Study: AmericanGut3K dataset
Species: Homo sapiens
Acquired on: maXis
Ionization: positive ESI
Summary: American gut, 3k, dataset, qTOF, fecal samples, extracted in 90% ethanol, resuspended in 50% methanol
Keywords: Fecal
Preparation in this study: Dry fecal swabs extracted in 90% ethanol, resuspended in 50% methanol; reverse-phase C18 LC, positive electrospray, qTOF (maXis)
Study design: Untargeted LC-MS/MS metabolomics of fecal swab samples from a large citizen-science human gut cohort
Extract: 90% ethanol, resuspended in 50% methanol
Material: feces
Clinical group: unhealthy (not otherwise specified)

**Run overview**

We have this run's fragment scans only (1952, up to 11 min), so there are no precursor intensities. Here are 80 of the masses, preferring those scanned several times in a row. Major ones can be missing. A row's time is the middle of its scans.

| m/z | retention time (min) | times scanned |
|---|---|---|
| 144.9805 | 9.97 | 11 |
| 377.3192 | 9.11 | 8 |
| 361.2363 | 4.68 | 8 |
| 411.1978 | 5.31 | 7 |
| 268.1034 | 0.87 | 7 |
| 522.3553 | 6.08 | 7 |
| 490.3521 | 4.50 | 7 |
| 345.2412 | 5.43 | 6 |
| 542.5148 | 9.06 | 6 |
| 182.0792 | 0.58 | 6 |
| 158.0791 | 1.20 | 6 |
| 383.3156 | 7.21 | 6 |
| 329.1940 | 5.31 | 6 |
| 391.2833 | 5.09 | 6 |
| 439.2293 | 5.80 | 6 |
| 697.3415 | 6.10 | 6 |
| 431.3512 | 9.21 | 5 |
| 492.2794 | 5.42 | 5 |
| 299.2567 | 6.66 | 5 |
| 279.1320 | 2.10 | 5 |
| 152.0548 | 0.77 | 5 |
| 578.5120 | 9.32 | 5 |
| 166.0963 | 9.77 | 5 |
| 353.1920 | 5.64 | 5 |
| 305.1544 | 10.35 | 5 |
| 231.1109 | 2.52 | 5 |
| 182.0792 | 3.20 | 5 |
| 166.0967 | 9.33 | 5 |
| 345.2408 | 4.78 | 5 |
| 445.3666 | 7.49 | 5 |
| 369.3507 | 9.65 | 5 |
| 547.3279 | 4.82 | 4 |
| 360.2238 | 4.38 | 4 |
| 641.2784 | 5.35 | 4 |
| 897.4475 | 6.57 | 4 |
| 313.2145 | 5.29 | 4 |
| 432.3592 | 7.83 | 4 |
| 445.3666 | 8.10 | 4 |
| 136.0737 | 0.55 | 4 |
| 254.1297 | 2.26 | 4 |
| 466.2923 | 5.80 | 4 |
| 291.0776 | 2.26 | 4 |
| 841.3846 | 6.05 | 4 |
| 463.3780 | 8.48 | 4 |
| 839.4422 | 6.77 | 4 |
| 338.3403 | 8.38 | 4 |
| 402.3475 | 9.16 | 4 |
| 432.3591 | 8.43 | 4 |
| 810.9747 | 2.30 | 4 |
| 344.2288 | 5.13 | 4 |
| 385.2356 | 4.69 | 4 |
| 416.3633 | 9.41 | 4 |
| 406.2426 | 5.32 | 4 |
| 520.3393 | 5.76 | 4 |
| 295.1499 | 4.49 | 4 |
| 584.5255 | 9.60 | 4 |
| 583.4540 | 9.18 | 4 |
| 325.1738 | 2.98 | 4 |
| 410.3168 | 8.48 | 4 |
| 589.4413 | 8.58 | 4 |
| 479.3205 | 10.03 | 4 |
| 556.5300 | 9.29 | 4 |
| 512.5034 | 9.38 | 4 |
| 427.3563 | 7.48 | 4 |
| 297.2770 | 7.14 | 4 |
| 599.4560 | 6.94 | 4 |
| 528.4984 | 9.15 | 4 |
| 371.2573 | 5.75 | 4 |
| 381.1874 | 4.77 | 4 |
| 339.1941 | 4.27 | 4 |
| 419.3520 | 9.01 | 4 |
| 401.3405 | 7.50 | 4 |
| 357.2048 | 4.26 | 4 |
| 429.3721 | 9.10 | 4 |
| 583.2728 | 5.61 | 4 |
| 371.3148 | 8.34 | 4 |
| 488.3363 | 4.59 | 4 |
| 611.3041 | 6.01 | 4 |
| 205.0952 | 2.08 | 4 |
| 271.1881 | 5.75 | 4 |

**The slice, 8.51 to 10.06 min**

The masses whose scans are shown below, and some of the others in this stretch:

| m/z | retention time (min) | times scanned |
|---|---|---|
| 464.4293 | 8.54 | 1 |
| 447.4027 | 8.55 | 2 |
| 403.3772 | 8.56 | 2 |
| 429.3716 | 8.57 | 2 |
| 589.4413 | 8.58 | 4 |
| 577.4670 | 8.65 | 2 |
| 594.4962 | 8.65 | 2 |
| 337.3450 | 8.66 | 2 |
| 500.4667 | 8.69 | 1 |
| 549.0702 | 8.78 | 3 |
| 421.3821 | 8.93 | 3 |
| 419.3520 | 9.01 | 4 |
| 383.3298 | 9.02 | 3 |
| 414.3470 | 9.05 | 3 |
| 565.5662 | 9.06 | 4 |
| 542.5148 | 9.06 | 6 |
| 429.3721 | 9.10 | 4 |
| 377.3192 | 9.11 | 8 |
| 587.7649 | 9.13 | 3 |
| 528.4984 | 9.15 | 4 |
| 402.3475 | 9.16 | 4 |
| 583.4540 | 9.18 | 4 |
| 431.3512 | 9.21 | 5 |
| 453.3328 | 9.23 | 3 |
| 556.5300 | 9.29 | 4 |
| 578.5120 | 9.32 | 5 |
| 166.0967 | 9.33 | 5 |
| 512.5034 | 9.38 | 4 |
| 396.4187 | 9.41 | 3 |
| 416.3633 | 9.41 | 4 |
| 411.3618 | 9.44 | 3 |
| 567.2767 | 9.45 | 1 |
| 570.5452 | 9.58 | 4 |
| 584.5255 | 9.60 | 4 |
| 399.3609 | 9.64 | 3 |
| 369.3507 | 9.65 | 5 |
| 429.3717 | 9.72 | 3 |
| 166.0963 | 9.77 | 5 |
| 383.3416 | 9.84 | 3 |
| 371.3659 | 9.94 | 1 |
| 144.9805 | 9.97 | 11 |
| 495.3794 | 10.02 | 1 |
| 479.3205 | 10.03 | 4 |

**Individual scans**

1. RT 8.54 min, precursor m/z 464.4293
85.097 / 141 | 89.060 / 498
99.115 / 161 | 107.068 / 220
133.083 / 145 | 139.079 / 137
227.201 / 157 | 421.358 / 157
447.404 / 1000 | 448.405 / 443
[M+NH4]+ of C26H54O5; a weak lead is 2-[2-[2-(2-octadecoxyethoxy)ethoxy]ethoxy]ethanol, CCCCCCCCCCCCCCCCCCOCCOCCOCCOCCO or something close to it. A better scan would help confirm this.
Annotated peaks:
  99.115 C7H15+
  107.068 C4H11O3+
  227.201 C14H27O2+
  447.404 C26H55O5+ (loss of NH3)
Possible structures for C26H54O5 [M+NH4]+ (probability):
  2-[2-[2-(2-octadecoxyethoxy)ethoxy]ethoxy]ethanol, CCCCCCCCCCCCCCCCCCOCCOCCOCCOCCO 0.26
  other 0.74

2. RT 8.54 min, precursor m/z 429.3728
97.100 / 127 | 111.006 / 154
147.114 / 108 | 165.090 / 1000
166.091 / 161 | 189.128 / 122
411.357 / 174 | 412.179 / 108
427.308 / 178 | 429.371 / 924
Tentative composition C29H49O2+.
Annotated peaks:
  97.100 C7H13+
  165.090 C10H13O2+
  411.357 C29H47O+ (loss of H2O)
  429.371 precursor

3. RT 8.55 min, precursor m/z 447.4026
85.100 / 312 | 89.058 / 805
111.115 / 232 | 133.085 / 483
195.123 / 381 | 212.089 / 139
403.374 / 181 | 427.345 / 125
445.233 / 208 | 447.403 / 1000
Elutes with scan 1, and the two masses fit one molecule, C26H54O5, as [M+NH4]+ there and [M+H]+ here. [M+H]+ of C26H54O5; a weak lead is 2-[2-[2-(2-octadecoxyethoxy)ethoxy]ethoxy]ethanol, CCCCCCCCCCCCCCCCCCOCCOCCOCCOCCO or something close to it. A better scan would help confirm this.
Annotated peaks:
  85.100 C6H13+
  111.115 C8H15+
  195.123 C8H19O5+
  403.374 C24H51O4+ (loss of C2H4O)
  447.403 precursor

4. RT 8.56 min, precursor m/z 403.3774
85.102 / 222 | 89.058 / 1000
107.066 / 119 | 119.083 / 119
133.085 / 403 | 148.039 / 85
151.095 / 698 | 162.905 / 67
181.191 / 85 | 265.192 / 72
Likely formula C24H50O4 ([M+H]+, ion C24H51O4+). A better scan would help confirm this.
Annotated peaks:
  85.102 C6H13+
  119.083 C9H11+
  151.095 C6H15O4+
Possible structures for C24H50O4 [M+H]+ (probability):
  2-[2-(2-octadecoxyethoxy)ethoxy]ethanol, CCCCCCCCCCCCCCCCCCOCCOCCOCCO 0.39
  1-[2-[2-(2-nonoxyethoxy)ethoxy]ethoxy]nonane, CCCCCCCCCOCCOCCOCCOCCCCCCCCC 0.03
  other 0.58

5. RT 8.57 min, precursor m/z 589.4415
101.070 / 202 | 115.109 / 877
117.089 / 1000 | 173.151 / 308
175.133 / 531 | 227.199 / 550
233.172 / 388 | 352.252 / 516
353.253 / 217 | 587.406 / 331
Tentative composition C36H61O6+. A better scan would help confirm this.
Annotated peaks:
  115.109 C7H15O+
  117.089 C6H13O2+
  173.151 C10H21O2+
  175.133 C9H19O3+
  227.199 C14H27O2+
  233.172 C12H25O4+

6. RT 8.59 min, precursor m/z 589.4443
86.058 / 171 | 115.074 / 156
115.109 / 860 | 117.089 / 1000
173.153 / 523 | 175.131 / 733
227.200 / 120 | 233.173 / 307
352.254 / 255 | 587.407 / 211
Tentative composition C36H61O6+. A better scan would help confirm this.
Annotated peaks:
  115.074 C6H11O2+
  117.089 C6H13O2+
  173.153 C10H21O2+
  175.131 C9H19O3+
  227.200 C14H27O2+
  233.173 C12H25O4+

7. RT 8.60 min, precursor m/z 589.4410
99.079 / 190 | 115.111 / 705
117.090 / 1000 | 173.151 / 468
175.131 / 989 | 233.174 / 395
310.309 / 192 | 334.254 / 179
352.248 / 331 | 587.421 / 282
Tentative composition C36H61O6+. A better scan would help confirm this.
Annotated peaks:
  99.079 C6H11O+
  115.111 C7H15O+
  117.090 C6H13O2+
  173.151 C10H21O2+
  175.131 C9H19O3+
  233.174 C12H25O4+

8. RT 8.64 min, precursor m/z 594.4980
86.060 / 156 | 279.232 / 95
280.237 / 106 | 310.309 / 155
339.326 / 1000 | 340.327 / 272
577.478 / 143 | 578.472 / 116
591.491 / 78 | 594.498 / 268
Tentative composition C32H68NO8+. This ion alone may not settle the call.

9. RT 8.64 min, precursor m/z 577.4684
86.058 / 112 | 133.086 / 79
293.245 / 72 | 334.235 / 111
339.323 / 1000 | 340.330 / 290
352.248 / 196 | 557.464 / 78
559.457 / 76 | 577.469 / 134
Tentative composition C32H65O8+. A better scan would help confirm this.
Annotated peaks:
  293.245 C19H33O2+
  339.323 C22H43O2+
  559.457 C32H63O7+ (loss of H2O)
  577.469 precursor
Possible structures for C32H64O8 [M+H]+ (probability):
  CCCCCCCCCCCCCCCCCC(=O)OCCCCOCCOCCOCCOCCOCCO 0.15
  other 0.85

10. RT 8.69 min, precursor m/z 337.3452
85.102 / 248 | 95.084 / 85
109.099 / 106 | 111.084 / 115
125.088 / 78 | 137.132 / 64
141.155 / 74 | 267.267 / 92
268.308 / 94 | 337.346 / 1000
Tentative composition C23H45O+. A better scan would help confirm this.

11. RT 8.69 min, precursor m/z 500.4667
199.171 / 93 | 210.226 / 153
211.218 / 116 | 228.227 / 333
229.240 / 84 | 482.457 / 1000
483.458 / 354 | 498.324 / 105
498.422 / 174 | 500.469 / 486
Probably Cer 30:0;O3, C30H61NO4, as [M+H]+.
Annotated peaks:
  482.457 C30H60NO3+ (loss of H2O)
  500.469 precursor

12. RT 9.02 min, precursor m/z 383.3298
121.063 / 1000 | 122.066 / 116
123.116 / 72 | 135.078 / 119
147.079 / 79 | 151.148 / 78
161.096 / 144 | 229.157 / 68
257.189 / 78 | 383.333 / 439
The ion is C27H43O+.
Annotated peaks:
  121.063 C8H9O+
  123.116 C9H15+
  135.078 C9H11O+
  147.079 C10H11O+
  151.148 C11H19+
  161.096 C11H13O+
  229.157 C16H21O+ (loss of C11H22)
  257.189 C18H25O+ (loss of C9H18)

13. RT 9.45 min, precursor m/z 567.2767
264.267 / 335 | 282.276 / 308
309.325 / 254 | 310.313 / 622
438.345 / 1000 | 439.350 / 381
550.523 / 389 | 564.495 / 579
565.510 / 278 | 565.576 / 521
Tentative composition C27H44NaO11+. The call may need more than this one scan. Some main peaks are unassigned, so the spectrum may be mixed.

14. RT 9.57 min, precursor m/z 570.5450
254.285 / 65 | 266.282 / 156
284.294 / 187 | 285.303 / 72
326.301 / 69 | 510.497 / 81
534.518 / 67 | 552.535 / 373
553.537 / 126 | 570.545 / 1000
[M+H]+ of Cer 35:0;O3, C35H71NO4.
Annotated peaks:
  266.282 C18H36N+
  284.294 C18H38NO+
  326.301 C20H40NO2+
  534.518 C35H68NO2+ (loss of 2 H2O)
  552.535 C35H70NO3+ (loss of H2O)
  570.545 precursor

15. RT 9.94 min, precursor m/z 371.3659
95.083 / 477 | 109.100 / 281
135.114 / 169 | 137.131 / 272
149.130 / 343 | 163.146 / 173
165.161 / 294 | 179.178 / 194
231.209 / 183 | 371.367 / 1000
The ion is C27H47+. Likely class: Steroids and steroid derivatives.
Annotated peaks:
  95.083 C7H11+
  109.100 C8H13+
  135.114 C10H15+
  137.131 C10H17+
  149.130 C11H17+
  163.146 C12H19+
  165.161 C12H21+
  179.178 C13H23+ (loss of C14H24)
  231.209 C17H27+ (loss of C10H20)
  371.367 precursor

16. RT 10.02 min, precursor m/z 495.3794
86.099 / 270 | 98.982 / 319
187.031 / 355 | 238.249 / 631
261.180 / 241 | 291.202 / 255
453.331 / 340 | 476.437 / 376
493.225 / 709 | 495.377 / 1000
The ion is C31H52NaO3+. This ion alone may not settle the call.

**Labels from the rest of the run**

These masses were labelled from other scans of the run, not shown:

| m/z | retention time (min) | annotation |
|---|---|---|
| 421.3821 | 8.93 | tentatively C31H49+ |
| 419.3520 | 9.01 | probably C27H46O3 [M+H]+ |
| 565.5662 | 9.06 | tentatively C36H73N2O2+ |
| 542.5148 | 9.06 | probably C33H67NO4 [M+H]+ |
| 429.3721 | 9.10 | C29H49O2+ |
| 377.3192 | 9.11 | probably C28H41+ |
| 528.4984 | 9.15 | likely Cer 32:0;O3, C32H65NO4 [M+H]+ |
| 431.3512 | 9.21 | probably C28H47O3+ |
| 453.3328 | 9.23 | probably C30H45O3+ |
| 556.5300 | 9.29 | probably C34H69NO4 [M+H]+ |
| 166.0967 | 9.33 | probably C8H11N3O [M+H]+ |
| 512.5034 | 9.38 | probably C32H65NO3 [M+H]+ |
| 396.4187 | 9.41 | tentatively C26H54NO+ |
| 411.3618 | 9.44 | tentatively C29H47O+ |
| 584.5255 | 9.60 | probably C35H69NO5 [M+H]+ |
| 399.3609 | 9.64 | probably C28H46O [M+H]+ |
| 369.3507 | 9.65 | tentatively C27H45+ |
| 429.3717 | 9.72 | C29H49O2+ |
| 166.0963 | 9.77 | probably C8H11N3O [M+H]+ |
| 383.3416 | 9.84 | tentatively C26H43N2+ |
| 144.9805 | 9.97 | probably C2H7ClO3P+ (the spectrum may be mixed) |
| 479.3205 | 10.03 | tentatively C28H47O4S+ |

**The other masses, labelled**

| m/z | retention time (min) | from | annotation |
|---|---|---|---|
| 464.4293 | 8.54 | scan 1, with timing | probably [M+NH4]+ of the molecule that gives 447.4027 (C26H54O5), usually a lab contaminant |
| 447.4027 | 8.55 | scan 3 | tentatively 2-[2-[2-(2-octadecoxyethoxy)ethoxy]ethoxy]ethanol or an isomer, C26H54O5 [M+H]+, usually a lab contaminant |
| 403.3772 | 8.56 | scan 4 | probably C24H50O4 [M+H]+ |
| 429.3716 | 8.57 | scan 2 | tentatively C29H49O2+ |
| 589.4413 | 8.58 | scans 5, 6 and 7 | tentatively C36H61O6+ |
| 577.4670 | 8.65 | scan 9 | tentatively C32H65O8+ |
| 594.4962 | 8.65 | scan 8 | tentatively C32H68NO8+ |
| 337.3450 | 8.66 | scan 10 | tentatively C23H45O+ |
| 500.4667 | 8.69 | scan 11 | likely Cer 30:0;O3, C30H61NO4 [M+H]+ |
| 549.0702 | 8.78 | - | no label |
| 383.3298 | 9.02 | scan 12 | C27H43O+ |
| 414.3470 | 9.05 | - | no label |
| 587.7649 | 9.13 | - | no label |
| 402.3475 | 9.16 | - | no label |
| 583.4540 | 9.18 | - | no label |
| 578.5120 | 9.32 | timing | probably [M+Na]+ of the molecule that gives 556.5300 (C34H69NO4) |
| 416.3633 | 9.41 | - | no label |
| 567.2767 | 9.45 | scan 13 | tentatively C27H44NaO11+ (the spectrum may be mixed) |
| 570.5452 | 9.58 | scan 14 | Cer 35:0;O3, C35H71NO4 [M+H]+ |
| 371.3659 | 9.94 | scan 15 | C27H47+ |
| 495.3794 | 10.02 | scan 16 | probably C31H52NaO3+ |

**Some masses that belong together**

- At 8.55 min, 2 masses probably come from one molecule, tentatively 2-[2-[2-(2-octadecoxyethoxy)ethoxy]ethoxy]ethanol or an isomer (C26H54O5), usually a lab contaminant: 447.4027 [M+H]+ and 464.4293 [M+NH4]+.
- At 9.29 min, 2 masses probably come from one molecule, C34H69NO4: 556.5300 [M+H]+ and 578.5120 [M+Na]+.